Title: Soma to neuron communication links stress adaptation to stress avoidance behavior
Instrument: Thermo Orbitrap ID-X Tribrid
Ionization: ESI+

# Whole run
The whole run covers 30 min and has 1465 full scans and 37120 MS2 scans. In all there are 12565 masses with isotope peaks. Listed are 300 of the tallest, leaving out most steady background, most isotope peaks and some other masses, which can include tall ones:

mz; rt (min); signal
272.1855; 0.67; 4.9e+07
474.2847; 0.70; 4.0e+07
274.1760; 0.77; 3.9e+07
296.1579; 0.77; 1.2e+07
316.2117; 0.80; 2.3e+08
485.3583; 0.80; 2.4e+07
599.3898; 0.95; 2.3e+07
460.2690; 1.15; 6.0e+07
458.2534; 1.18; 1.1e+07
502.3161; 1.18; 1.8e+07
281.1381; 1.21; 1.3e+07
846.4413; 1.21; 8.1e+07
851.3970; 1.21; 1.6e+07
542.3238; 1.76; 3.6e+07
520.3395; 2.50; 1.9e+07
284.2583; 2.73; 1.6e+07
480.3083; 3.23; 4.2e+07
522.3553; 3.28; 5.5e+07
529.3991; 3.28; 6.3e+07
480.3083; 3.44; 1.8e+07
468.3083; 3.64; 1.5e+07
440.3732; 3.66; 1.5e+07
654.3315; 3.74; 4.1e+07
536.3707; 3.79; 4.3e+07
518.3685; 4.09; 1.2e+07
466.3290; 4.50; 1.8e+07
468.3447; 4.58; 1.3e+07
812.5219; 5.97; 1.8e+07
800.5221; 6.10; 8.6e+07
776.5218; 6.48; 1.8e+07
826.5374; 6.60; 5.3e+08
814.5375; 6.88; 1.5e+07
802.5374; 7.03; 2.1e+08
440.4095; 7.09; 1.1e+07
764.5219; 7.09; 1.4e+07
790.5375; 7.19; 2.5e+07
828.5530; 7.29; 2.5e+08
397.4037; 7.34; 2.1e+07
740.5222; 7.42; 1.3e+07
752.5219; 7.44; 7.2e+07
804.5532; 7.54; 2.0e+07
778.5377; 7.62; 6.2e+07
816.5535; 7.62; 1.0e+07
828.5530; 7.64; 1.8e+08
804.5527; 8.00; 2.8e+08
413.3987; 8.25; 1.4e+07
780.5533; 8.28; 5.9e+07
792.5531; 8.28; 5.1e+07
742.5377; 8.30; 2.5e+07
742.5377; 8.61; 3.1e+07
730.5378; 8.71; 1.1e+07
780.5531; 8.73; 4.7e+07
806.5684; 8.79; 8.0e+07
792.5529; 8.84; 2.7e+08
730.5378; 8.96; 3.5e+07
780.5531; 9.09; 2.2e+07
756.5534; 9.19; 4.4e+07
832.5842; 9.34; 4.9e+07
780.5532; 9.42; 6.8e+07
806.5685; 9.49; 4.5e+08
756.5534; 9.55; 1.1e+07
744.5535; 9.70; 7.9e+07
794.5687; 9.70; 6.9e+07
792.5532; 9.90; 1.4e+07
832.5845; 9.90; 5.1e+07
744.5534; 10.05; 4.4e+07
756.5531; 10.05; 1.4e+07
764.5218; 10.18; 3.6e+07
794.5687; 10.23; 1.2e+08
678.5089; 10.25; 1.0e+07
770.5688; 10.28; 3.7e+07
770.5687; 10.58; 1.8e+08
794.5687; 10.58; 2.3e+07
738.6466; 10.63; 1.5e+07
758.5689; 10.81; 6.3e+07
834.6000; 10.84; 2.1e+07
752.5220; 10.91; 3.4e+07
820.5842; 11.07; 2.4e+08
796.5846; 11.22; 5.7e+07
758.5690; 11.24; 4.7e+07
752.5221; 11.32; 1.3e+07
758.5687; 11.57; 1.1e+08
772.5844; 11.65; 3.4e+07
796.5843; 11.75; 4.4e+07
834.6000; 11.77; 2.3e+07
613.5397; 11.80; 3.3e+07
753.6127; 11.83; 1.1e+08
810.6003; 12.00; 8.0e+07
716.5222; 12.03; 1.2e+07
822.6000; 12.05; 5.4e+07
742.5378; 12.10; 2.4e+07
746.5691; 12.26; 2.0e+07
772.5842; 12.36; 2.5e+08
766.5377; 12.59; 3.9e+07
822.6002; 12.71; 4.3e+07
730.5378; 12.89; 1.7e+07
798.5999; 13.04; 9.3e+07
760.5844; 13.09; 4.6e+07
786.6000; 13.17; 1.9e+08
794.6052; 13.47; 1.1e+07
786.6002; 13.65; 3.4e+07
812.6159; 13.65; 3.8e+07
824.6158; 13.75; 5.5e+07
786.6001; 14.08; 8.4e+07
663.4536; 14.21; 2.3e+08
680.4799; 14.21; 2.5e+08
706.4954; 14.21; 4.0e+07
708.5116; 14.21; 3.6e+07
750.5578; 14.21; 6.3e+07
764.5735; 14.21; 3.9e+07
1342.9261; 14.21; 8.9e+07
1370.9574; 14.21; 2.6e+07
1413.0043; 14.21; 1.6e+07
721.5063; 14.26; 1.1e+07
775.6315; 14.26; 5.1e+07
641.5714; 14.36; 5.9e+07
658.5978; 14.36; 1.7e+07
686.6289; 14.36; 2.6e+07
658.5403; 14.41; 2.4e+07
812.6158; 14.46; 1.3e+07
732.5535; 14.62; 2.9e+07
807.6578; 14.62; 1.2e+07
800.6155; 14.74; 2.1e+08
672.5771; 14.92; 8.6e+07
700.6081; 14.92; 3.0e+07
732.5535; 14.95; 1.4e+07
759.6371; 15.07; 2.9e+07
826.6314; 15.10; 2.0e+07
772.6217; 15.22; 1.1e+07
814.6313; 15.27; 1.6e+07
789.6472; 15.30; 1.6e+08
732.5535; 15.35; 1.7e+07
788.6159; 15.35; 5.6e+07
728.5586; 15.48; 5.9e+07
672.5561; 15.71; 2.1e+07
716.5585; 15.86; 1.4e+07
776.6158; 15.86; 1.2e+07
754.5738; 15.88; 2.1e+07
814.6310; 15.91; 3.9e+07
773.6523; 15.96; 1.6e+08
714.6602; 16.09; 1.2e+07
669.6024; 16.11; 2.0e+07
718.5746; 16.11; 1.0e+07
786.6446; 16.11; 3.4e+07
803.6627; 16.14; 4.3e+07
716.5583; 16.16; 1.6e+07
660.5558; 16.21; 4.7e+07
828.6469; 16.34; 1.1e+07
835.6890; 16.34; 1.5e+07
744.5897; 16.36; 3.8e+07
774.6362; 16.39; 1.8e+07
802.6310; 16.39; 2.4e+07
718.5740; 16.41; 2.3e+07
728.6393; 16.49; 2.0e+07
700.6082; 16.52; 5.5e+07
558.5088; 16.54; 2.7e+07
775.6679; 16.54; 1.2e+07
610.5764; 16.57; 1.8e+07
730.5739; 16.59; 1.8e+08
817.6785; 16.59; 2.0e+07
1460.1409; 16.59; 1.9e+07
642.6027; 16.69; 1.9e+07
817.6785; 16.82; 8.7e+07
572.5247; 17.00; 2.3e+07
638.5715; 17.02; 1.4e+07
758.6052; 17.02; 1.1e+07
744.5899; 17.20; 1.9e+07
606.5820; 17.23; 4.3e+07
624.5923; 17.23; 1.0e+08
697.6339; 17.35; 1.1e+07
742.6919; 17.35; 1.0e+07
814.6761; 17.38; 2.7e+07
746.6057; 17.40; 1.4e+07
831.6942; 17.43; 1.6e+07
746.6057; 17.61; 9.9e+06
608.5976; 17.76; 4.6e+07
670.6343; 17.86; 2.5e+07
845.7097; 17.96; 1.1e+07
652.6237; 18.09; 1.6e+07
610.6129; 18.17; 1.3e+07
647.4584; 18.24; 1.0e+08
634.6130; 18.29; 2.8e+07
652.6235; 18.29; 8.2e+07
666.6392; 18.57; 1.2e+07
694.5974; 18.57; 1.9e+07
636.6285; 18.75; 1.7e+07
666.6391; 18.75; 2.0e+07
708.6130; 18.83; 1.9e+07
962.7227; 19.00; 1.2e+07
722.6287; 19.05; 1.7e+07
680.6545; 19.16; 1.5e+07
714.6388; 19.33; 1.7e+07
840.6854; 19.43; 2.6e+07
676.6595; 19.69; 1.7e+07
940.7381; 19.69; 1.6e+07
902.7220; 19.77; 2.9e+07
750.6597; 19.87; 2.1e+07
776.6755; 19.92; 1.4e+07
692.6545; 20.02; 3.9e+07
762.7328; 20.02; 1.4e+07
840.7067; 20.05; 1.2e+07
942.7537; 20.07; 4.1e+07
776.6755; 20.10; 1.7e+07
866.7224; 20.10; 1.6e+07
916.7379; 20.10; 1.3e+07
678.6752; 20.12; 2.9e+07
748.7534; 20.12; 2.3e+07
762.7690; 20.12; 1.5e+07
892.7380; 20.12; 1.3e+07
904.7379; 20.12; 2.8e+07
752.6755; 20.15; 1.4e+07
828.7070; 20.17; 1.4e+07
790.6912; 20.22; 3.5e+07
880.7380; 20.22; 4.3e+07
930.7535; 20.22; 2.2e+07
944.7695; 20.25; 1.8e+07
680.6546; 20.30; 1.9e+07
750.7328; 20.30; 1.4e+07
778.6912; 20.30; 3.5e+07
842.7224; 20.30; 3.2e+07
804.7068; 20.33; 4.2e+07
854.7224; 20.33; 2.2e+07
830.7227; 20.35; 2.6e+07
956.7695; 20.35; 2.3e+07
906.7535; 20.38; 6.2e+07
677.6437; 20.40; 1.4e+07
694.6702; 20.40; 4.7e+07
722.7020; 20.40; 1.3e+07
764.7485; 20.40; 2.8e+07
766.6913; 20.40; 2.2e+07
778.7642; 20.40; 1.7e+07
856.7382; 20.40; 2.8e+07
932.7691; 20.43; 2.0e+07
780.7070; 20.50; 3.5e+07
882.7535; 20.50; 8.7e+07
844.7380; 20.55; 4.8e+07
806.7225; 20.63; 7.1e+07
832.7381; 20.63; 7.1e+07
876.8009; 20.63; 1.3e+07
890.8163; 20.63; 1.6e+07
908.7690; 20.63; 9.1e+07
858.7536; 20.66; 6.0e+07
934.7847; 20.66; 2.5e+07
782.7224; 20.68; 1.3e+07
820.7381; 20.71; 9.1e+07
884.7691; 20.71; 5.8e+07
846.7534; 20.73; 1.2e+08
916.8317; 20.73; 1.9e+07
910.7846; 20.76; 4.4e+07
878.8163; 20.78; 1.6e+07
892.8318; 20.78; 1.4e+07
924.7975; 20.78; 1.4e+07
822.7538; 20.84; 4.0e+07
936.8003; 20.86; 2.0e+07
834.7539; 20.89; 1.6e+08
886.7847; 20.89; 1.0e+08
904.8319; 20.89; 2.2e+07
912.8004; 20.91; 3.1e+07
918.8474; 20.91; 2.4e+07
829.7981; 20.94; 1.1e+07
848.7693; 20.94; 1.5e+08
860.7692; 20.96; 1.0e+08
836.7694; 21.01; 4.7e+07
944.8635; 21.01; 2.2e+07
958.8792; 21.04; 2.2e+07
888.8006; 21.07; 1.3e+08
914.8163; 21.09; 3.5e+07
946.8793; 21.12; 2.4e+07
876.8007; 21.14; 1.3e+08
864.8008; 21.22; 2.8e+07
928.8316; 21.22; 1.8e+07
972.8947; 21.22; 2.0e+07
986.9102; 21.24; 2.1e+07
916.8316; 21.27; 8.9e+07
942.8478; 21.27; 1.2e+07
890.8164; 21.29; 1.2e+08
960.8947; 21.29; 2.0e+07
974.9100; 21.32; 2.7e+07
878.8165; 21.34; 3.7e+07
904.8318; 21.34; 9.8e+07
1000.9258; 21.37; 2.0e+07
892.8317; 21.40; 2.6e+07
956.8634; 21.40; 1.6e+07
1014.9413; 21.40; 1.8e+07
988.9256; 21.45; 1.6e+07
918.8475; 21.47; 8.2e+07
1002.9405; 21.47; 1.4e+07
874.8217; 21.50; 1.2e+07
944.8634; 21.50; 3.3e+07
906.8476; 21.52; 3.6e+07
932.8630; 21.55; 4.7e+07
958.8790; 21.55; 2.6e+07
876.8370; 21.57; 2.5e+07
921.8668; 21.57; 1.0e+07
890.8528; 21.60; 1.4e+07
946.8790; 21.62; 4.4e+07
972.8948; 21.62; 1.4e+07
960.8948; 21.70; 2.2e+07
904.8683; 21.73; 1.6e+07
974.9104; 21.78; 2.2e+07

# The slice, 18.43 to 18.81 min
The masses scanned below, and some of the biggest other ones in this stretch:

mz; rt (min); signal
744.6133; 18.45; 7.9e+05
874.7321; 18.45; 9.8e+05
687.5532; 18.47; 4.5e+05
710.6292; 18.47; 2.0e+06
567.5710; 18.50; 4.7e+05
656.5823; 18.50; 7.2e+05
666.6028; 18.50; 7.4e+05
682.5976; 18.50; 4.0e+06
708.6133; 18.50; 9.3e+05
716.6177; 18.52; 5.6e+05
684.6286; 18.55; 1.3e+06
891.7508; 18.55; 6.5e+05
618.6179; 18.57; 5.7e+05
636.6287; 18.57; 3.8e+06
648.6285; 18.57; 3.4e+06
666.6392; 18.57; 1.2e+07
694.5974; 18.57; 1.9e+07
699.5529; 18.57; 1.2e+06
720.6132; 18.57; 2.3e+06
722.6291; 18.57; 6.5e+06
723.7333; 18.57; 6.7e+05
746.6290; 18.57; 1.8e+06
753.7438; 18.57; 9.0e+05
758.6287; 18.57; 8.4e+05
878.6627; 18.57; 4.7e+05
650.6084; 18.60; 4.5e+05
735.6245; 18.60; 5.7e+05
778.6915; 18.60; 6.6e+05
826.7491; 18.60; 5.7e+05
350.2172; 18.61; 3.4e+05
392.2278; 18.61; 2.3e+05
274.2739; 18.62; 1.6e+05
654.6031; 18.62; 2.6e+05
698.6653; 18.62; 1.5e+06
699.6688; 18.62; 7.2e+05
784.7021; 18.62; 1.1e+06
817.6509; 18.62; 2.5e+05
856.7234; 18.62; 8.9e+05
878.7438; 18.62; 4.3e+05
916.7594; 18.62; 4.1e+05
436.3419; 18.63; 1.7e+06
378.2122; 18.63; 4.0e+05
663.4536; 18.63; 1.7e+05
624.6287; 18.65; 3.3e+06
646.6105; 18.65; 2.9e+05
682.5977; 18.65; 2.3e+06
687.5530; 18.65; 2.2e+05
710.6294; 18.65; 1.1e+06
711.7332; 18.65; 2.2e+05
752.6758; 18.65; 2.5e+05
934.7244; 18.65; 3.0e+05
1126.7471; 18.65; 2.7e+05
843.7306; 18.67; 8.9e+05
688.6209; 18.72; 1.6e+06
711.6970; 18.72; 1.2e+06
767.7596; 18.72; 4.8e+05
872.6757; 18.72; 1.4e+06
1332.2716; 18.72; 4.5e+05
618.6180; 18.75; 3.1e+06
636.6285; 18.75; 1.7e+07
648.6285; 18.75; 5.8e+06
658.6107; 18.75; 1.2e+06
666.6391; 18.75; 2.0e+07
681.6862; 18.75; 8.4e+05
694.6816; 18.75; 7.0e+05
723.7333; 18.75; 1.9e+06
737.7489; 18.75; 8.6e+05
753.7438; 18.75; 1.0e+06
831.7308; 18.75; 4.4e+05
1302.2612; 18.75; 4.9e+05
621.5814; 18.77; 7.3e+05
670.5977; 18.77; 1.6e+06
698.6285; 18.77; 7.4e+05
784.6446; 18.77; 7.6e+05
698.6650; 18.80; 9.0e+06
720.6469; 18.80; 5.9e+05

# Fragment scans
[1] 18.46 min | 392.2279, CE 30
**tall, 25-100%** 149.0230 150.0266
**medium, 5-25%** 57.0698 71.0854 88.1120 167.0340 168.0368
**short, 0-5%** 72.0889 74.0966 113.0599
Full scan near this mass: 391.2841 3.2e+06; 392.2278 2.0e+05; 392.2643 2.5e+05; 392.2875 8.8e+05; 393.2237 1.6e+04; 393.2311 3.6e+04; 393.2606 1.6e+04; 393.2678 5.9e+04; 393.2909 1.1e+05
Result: Best ion formula, uncertain: C18H34NO8+. This ion alone may not settle the call. The spectrum may be mixed.
Peak assignments: 57.0698: C4H9+; 71.0854: C5H11+; 88.1120: C5H14N+; 149.0230: C8H5O3+; 167.0340: C8H7O4+

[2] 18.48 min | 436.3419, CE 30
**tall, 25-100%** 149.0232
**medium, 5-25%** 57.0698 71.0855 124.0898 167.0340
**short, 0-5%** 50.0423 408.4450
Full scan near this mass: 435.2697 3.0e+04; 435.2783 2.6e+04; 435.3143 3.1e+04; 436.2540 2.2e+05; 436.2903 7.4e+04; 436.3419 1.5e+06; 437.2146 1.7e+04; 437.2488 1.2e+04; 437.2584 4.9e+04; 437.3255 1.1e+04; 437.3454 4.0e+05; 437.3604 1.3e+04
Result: Likely formula C26H42O4 ([M+NH4]+, ion C26H46NO4+). Class: Benzene and substituted derivatives.
Ranked candidates for C26H42O4 [M+NH4]+: Dinonyl phthalate, CCCCCCCCCOC(=O)c1ccccc1C(=O)OCCCCCCCCC: 11%; Octyl decyl phthalate, CCCCCCCCCCOC(=O)c1ccccc1C(=O)OCCCCCCCC: 5%; 1-O-heptyl 2-O-undecyl benzene-1,2-dicarboxylate, CCCCCCCCCCCOC(=O)c1ccccc1C(=O)OCCCCCCC: 4%; bis(2-ethylheptyl) benzene-1,2-dicarboxylate, CCCCCC(CC)COC(=O)c1ccccc1C(=O)OCC(CC)CCCCC: 3%; something else: 77%
Peak assignments: 57.0698: C4H9+; 71.0855: C5H11+; 149.0232: C8H5O3+; 167.0340: C8H7O4+

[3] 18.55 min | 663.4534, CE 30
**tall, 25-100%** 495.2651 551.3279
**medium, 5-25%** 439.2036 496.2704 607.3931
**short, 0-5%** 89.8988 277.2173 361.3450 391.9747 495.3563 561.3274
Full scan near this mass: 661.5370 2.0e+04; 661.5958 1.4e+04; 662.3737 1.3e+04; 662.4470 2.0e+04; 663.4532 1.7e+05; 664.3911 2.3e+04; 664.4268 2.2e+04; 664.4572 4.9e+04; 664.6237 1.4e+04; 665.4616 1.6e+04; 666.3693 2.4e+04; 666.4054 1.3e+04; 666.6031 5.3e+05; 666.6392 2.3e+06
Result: [M+H]+ of C42H63O4P, probably Tris(2,4-di-tert-butylphenyl)phosphate, CC(C)(C)c1ccc(OP(=O)(Oc2ccc(C(C)(C)C)cc2C(C)(C)C)Oc2ccc(C(C)(C)C)cc2C(C)(C)C)c(C(C)(C)C)c1. Class: Organic phosphoric acids and derivatives.
Ranked candidates for C42H63O4P [M+H]+: Tris(2,4-di-tert-butylphenyl)phosphate, CC(C)(C)c1ccc(OP(=O)(Oc2ccc(C(C)(C)C)cc2C(C)(C)C)Oc2ccc(C(C)(C)C)cc2C(C)(C)C)c(C(C)(C)C)c1: 81%; something else: 19%
Peak assignments: 495.2651: C30H40O4P+; 551.3279: C34H48O4P+

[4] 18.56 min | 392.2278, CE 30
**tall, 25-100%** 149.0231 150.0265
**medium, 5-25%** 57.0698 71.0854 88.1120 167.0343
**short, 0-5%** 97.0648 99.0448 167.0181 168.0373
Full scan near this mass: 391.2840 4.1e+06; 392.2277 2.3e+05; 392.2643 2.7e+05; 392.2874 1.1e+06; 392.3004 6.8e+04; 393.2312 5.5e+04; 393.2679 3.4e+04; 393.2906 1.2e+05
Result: Best ion formula, uncertain: C18H34NO8+. This ion alone may not settle the call. The spectrum may be mixed.
Peak assignments: 57.0698: C4H9+; 71.0854: C5H11+; 88.1120: C5H14N+; 149.0231: C8H5O3+; 167.0343: C8H7O4+

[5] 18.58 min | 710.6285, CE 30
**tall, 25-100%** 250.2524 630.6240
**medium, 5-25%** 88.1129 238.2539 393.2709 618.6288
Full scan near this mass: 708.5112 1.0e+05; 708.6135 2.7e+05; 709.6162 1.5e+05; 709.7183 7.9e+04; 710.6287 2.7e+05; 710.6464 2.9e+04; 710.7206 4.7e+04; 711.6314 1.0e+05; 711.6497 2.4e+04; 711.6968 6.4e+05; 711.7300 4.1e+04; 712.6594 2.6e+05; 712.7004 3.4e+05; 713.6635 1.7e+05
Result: Best ion formula, uncertain: C43H84NO6+. A better scan would help confirm this.
Peak assignments: 250.2524: C17H32N+

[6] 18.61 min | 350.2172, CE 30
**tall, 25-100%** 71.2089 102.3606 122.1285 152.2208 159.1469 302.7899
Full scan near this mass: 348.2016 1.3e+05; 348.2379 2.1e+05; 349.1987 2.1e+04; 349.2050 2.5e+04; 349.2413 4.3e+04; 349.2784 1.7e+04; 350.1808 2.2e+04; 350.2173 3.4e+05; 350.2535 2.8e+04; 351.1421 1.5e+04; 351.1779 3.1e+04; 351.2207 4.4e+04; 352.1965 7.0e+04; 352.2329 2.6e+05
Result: The ion is C16H32NO7+. A better scan would help confirm this. Some main peaks are unassigned, so the spectrum may be mixed.

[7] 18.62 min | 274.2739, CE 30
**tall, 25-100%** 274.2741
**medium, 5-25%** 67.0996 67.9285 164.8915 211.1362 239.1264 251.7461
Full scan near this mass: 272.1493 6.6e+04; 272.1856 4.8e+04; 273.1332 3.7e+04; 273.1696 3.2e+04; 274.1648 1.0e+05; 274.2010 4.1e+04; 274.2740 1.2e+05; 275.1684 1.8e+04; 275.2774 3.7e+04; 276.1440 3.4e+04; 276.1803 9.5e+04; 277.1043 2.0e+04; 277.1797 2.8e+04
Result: Best ion formula, uncertain: C16H36NO2+. The spectrum may be mixed.

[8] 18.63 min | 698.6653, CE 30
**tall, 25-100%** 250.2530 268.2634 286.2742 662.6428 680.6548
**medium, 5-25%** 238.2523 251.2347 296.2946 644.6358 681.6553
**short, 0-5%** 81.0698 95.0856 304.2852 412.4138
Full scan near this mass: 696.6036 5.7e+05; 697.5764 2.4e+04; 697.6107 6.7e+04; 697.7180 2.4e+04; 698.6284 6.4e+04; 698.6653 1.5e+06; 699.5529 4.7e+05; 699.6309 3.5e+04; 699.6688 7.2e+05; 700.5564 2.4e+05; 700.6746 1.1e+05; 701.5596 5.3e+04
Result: Likely formula C43H87NO5 ([M+H]+, ion C43H88NO5+).
Peak assignments: 238.2523: C16H32N+; 250.2530: C17H32N+; 268.2634: C17H34NO+; 286.2742: C17H36NO2+; 296.2946: C19H38NO+; 412.4138: C26H54NO2+; 662.6428: C43H84NO3+ (loss of 2 H2O); 680.6548: C43H86NO4+ (loss of H2O)

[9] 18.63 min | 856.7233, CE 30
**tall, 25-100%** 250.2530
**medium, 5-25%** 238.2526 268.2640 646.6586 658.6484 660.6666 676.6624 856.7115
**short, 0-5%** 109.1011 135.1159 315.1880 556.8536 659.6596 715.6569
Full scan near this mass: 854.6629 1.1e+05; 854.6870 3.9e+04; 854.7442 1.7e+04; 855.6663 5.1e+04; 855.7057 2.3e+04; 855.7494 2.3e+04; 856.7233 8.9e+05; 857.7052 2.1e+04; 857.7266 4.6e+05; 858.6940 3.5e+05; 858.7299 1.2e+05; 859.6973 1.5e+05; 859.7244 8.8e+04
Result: Lipid HexCer 44:1;O3 (C50H97NO9, [M+H]+); chains and positions are not fixed.
Peak assignments: 238.2526: C16H32N+; 250.2530: C17H32N+; 658.6484: C44H84NO2+; 856.7115: C50H98NO9+ precursor

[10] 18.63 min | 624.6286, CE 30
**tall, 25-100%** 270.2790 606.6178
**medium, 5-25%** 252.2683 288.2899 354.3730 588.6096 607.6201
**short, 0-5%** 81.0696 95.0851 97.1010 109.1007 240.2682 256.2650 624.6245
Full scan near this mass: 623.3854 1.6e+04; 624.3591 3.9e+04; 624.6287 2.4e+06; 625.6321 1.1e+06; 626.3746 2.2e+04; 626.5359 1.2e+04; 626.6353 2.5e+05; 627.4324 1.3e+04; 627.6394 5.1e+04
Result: Likely formula C40H81NO3 ([M+H]+, ion C40H82NO3+).
Peak assignments: 252.2683: C17H34N+; 270.2790: C17H36NO+; 288.2899: C17H38NO2+; 354.3730: C23H48NO+; 606.6178: C40H80NO2+ (loss of H2O); 624.6245: C40H82NO3+ precursor

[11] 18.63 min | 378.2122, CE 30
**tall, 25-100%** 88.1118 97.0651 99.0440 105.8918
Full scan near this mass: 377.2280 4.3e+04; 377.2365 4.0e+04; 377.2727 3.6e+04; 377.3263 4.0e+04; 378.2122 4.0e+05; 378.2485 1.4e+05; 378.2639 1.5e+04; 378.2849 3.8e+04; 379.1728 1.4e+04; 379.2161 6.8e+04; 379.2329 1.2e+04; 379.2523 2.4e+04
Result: Best ion formula, uncertain: C17H32NO8+.
Peak assignments: 88.1118: C5H14N+; 97.0651: C6H9O+; 99.0440: C5H7O2+

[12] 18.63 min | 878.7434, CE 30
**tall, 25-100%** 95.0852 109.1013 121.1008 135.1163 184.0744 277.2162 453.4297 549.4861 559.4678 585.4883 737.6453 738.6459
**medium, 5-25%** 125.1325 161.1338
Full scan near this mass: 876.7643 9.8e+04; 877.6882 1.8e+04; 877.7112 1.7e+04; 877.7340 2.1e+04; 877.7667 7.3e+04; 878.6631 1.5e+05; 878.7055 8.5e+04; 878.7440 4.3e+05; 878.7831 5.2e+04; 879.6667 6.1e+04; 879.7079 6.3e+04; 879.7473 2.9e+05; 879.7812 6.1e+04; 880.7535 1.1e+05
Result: Small ions: 135.1163 C10H15+, 125.1325 C9H17+, 121.1008 C9H13+, 109.1013 C8H13+, 95.0852 C7H11+.

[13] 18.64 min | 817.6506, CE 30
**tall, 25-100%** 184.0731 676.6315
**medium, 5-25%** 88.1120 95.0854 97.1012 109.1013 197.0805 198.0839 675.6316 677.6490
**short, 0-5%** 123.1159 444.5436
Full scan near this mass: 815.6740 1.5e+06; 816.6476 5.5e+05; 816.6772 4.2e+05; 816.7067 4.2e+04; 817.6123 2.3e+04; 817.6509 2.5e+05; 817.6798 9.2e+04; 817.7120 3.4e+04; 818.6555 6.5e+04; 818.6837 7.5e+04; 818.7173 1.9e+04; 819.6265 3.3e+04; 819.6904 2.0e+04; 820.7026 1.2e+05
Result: The ion is C46H91NO8P+. What was isolated is the M+1 isotope of that ion.

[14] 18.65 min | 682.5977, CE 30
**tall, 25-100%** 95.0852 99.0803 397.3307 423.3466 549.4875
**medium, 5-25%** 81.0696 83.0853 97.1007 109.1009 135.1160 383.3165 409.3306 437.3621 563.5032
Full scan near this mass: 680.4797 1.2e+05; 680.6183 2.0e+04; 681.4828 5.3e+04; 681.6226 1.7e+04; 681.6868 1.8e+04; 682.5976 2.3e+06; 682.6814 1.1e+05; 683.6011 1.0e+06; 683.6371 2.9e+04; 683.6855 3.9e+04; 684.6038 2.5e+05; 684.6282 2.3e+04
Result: Level 3: TG 38:1 | C41H76O6 | [M+NH4]+.
Peak assignments: 81.0696: C6H9+; 83.0853: C6H11+; 95.0852: C7H11+; 97.1007: C7H13+; 99.0803: C6H11O+; 109.1009: C8H13+; 135.1160: C10H15+; 397.3307: C24H45O4+; 409.3306: C25H45O4+; 423.3466: C26H47O4+; 437.3621: C27H49O4+; 549.4875: C35H65O4+; 563.5032: C36H67O4+

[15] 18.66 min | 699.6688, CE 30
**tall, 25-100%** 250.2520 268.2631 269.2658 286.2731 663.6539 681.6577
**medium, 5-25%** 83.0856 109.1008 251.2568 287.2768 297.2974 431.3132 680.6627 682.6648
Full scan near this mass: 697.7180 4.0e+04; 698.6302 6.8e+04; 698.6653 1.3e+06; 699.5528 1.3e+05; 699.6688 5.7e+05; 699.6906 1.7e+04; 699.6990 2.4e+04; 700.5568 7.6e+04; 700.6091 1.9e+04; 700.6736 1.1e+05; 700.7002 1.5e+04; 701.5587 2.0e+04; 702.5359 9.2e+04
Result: The ion is C43H88NO5+. What was isolated is the M+1 isotope of that ion.

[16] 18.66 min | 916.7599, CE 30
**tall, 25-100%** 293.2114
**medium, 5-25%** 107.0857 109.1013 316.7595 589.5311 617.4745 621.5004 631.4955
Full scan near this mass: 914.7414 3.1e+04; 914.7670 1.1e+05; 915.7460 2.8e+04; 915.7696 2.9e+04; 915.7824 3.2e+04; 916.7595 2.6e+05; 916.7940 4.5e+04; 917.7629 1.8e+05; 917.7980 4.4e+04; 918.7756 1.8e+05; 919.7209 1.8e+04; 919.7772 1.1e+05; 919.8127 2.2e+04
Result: Small ions: 109.1013 C8H13+, 107.0857 C8H11+.

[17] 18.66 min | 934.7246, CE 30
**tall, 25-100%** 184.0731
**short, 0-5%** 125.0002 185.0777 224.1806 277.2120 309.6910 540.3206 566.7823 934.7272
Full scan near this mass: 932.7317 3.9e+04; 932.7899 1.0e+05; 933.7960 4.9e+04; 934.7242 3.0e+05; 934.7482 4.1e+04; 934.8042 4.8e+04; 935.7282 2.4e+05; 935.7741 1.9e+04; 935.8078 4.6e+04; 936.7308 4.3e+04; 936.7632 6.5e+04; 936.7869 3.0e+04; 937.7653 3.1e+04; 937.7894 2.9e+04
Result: Best ion formula, uncertain: C55H101NO8P+.
Peak assignments: 184.0731: C5H15NO4P+; 934.7272: C55H101NO8P+ precursor

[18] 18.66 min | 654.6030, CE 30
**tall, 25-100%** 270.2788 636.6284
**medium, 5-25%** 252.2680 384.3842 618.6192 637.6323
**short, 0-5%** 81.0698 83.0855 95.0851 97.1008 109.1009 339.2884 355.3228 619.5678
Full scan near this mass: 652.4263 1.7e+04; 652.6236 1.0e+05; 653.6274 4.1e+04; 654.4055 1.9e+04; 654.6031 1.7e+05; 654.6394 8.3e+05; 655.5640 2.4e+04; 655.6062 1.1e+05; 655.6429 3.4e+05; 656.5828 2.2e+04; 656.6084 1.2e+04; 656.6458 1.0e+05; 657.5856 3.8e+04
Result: The ion is C40H80NO5+. Some main peaks are unassigned, so the spectrum may be mixed. The spectrum may be mixed.

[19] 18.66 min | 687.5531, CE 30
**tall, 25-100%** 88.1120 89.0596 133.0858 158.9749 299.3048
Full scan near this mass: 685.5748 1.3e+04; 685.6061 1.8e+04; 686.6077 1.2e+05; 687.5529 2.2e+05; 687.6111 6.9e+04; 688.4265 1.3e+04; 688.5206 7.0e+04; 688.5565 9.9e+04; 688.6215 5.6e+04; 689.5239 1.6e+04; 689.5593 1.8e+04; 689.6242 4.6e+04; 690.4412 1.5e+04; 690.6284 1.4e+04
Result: Comes out with scan 14, and together they fit one molecule, C41H76O6, as [M+NH4]+ there and [M+Na]+ here. That would make the ion C41H76NaO6+.

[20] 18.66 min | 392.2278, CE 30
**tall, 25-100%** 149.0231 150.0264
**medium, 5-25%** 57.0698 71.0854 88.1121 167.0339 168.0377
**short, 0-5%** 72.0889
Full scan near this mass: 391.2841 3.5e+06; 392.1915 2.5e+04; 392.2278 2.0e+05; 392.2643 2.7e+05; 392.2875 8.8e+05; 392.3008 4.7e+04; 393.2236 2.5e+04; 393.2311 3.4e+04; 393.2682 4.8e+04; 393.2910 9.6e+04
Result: Best ion formula, uncertain: C18H34NO8+. This ion alone may not settle the call. The spectrum may be mixed.
Peak assignments: 57.0698: C4H9+; 71.0854: C5H11+; 88.1121: C5H14N+; 149.0231: C8H5O3+; 167.0339: C8H7O4+

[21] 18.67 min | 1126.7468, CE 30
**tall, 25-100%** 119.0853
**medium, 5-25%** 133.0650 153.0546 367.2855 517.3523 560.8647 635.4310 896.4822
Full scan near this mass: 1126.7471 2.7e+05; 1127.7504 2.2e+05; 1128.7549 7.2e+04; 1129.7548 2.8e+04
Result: Small ions: 153.0546 C8H9O3+, 119.0853 C9H11+.

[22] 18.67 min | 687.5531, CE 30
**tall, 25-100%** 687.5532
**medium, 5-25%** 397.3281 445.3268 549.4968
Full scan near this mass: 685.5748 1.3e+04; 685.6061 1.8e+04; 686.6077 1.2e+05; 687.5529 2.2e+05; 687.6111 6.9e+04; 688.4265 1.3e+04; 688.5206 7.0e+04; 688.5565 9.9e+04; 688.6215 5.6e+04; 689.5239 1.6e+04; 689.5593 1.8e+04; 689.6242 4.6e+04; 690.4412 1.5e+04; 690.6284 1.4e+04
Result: Appears at about the same time as scan 14, and the two masses fit one molecule, C41H76O6, as [M+NH4]+ there and [M+Na]+ here. So this ion is probably C41H76NaO6+.
Peak assignments: 397.3281: C22H46NaO4+; 445.3268: C26H46NaO4+; 687.5532: C41H76NaO6+ precursor

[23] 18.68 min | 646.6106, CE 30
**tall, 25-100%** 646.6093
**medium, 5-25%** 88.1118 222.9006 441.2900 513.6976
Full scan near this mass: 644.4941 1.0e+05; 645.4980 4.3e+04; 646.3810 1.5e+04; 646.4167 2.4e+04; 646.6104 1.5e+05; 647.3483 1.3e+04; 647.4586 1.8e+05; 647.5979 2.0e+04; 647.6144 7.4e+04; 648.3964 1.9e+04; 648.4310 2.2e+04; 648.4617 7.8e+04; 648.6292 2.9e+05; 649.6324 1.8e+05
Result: Comes out with scan 10, and the two masses fit one molecule, C40H81NO3, as [M+H]+ there and [M+Na]+ here. The ion is then C40H81NNaO3+.

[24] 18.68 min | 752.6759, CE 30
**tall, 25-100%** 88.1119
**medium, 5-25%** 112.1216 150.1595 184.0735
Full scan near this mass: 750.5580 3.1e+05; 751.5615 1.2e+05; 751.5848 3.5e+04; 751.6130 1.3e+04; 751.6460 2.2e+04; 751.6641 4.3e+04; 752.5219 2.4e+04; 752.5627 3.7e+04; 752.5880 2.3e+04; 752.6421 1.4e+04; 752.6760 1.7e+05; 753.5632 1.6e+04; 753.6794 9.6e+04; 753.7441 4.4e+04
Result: Best ion formula, uncertain: C46H90NO6+.
Peak assignments: 88.1119: C5H14N+

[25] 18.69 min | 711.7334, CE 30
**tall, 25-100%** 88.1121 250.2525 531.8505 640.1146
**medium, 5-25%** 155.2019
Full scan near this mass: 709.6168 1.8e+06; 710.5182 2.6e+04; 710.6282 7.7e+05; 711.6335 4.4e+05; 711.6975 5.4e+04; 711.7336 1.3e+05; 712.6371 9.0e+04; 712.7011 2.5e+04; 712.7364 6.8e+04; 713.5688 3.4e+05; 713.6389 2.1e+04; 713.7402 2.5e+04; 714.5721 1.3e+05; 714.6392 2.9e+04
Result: Tentative formulas, best first: C45H95N2O3+ 0.43. Small ions: 88.1121 C5H14N+. The spectrum may be mixed.

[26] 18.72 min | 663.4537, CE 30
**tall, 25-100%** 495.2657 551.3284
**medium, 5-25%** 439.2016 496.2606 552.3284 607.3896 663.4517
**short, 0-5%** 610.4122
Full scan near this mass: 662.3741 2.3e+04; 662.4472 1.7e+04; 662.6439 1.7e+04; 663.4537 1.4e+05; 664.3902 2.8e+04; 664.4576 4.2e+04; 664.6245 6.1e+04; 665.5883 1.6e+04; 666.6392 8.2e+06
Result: [M+H]+ of C42H63O4P, probably Tris(2,4-di-tert-butylphenyl)phosphate, CC(C)(C)c1ccc(OP(=O)(Oc2ccc(C(C)(C)C)cc2C(C)(C)C)Oc2ccc(C(C)(C)C)cc2C(C)(C)C)c(C(C)(C)C)c1.
Ranked candidates for C42H63O4P [M+H]+: Tris(2,4-di-tert-butylphenyl)phosphate, CC(C)(C)c1ccc(OP(=O)(Oc2ccc(C(C)(C)C)cc2C(C)(C)C)Oc2ccc(C(C)(C)C)cc2C(C)(C)C)c(C(C)(C)C)c1: 83%; something else: 17%
Peak assignments: 439.2016: C26H32O4P+; 495.2657: C30H40O4P+; 551.3284: C34H48O4P+; 607.3896: C38H56O4P+ (loss of C4H8); 663.4517: C42H64O4P+ precursor

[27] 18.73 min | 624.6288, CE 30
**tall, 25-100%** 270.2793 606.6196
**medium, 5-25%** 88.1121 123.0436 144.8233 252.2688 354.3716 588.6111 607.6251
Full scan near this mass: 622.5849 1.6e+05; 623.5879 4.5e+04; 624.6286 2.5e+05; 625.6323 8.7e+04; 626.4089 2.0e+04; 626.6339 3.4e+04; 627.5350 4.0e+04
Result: The ion is C40H82NO3+.

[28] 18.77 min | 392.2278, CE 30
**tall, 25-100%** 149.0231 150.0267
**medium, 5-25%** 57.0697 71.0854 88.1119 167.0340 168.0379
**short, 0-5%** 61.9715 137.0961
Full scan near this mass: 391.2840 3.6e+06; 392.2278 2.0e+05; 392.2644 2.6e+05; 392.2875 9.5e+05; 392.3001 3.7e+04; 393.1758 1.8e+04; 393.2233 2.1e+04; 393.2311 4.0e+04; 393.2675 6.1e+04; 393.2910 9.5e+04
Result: Best ion formula, uncertain: C18H34NO8+. This ion alone may not settle the call. The spectrum may be mixed.
Peak assignments: 57.0697: C4H9+; 71.0854: C5H11+; 88.1119: C5H14N+; 137.0961: C9H13O+; 149.0231: C8H5O3+; 167.0340: C8H7O4+

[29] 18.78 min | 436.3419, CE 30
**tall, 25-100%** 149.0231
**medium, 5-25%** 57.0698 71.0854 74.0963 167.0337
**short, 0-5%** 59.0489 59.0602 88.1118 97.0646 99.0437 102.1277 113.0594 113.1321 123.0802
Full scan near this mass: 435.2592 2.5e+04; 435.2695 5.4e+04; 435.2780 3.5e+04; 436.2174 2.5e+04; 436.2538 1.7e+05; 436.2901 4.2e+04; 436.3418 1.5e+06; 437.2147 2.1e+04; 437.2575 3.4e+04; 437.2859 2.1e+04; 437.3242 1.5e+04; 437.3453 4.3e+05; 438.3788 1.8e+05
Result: Likely formula C26H42O4 ([M+NH4]+, ion C26H46NO4+). Class: Benzene and substituted derivatives.
Ranked candidates for C26H42O4 [M+NH4]+: Dinonyl phthalate, CCCCCCCCCOC(=O)c1ccccc1C(=O)OCCCCCCCCC: 11%; Octyl decyl phthalate, CCCCCCCCCCOC(=O)c1ccccc1C(=O)OCCCCCCCC: 5%; 1-O-heptyl 2-O-undecyl benzene-1,2-dicarboxylate, CCCCCCCCCCCOC(=O)c1ccccc1C(=O)OCCCCCCC: 4%; bis(2-ethylheptyl) benzene-1,2-dicarboxylate, CCCCCC(CC)COC(=O)c1ccccc1C(=O)OCC(CC)CCCCC: 3%; something else: 77%
Peak assignments: 57.0698: C4H9+; 71.0854: C5H11+; 149.0231: C8H5O3+; 167.0337: C8H7O4+

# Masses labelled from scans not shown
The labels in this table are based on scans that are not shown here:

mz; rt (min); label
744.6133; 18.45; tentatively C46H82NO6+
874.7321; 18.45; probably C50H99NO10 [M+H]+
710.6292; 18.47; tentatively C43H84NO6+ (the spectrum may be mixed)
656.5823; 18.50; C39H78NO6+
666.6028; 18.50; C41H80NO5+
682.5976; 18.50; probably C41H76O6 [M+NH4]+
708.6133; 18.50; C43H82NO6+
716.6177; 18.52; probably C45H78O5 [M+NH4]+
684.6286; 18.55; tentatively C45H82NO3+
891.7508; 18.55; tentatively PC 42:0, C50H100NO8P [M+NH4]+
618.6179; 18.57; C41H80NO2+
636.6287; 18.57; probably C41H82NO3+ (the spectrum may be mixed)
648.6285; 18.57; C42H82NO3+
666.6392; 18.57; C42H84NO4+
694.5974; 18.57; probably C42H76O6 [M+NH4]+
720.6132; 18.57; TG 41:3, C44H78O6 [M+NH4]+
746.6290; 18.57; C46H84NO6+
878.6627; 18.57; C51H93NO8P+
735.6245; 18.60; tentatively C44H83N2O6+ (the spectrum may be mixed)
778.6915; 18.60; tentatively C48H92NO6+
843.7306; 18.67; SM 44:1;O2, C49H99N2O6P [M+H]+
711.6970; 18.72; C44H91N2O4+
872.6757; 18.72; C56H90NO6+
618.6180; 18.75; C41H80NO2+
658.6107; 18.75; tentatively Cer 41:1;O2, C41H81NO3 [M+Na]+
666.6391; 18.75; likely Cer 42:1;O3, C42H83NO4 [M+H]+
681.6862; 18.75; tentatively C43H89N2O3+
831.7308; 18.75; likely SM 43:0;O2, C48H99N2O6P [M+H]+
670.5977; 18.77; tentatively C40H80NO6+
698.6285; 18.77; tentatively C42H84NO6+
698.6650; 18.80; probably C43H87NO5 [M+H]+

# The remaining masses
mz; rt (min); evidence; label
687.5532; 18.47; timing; probably [M+Na]+ of the molecule that gives 682.5976 (C41H76O6)
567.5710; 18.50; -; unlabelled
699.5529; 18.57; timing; probably [M+Na]+ of the molecule that gives 694.5974 (C42H76O6)
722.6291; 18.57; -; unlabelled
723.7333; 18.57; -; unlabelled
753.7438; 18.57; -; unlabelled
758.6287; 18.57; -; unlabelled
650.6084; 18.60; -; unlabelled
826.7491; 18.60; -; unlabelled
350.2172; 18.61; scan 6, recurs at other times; probably C16H32NO7+ (the spectrum may be mixed) (perhaps background, or a peak's tail)
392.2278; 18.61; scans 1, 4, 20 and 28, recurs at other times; tentatively C18H34NO8+ (the spectrum may be mixed) (perhaps background, or a peak's tail)
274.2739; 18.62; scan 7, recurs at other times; tentatively C16H36NO2+ (the spectrum may be mixed) (perhaps background, or a peak's tail)
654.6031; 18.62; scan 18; probably C40H80NO5+ (the spectrum may be mixed)
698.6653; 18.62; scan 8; probably C43H87NO5 [M+H]+
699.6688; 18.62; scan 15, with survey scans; probably an isotope peak of 698.6653
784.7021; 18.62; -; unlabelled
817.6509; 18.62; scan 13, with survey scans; probably an isotope peak of 816.6478
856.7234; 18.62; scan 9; HexCer 44:1;O3, C50H97NO9 [M+H]+
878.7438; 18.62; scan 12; unlabelled
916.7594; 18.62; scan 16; unlabelled
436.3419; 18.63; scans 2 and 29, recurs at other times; probably C26H42O4 [M+NH4]+ (perhaps background, or a peak's tail)
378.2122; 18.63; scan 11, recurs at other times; tentatively C17H32NO8+ (perhaps background, or a peak's tail)
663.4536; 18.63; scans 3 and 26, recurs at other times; likely Tris(2,4-di-tert-butylphenyl)phosphate, C42H63O4P [M+H]+, usually a lab contaminant (perhaps background, or a peak's tail)
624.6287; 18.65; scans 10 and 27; probably C40H81NO3 [M+H]+
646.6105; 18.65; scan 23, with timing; probably [M+Na]+ of the molecule that gives 624.6287 (C40H81NO3)
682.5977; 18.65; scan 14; TG 38:1, C41H76O6 [M+NH4]+
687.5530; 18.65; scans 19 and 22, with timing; probably [M+Na]+ of the molecule that gives 682.5977 (TG 38:1)
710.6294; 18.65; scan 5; tentatively C43H84NO6+
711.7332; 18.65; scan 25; unlabelled
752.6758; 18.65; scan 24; tentatively C46H90NO6+
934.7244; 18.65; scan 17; tentatively C55H101NO8P+
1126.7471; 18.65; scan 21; unlabelled
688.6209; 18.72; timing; probably [M+Na]+ of the molecule that gives 666.6391 (likely Cer 42:1;O3)
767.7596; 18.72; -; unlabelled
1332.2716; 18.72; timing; probably [2M+H]+ of the molecule that gives 666.6391 (likely Cer 42:1;O3)
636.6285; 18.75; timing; probably [M+H]+ of the molecule that gives 658.6107 (tentatively Cer 41:1;O2)
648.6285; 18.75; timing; probably [M+H-H2O]+ of the molecule that gives 666.6391 (likely Cer 42:1;O3)
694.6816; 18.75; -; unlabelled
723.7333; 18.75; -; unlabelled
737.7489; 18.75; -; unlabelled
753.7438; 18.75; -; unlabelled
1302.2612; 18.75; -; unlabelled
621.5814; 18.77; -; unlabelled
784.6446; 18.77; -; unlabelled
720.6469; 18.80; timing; probably [M+Na]+ of the molecule that gives 698.6650 (C43H87NO5)

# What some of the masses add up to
- At 18.50 min, 2 masses probably come from one molecule, C41H76O6: 682.5976 [M+NH4]+ and 687.5532 [M+Na]+.
- At 18.57 min, 2 masses probably come from one molecule, C42H76O6: 694.5974 [M+NH4]+ and 699.5529 [M+Na]+.
- At 18.65 min, 2 masses probably come from one molecule, TG 38:1 (C41H76O6): 682.5977 [M+NH4]+ and 687.5530 [M+Na]+.
- At 18.65 min, 2 masses probably come from one molecule, C40H81NO3: 624.6287 [M+H]+ and 646.6105 [M+Na]+.
- At 18.75 min, 4 masses probably come from one molecule, likely Cer 42:1;O3 (C42H83NO4): 666.6391 [M+H]+, 688.6209 [M+Na]+, 648.6285 [M+H-H2O]+ and 1332.2716 [2M+H]+.
- At 18.75 min, 2 masses probably come from one molecule, tentatively Cer 41:1;O2 (C41H81NO3): 658.6107 [M+Na]+ and 636.6285 [M+H]+.
- At 18.80 min, 2 masses probably come from one molecule, C43H87NO5: 698.6650 [M+H]+ and 720.6469 [M+Na]+.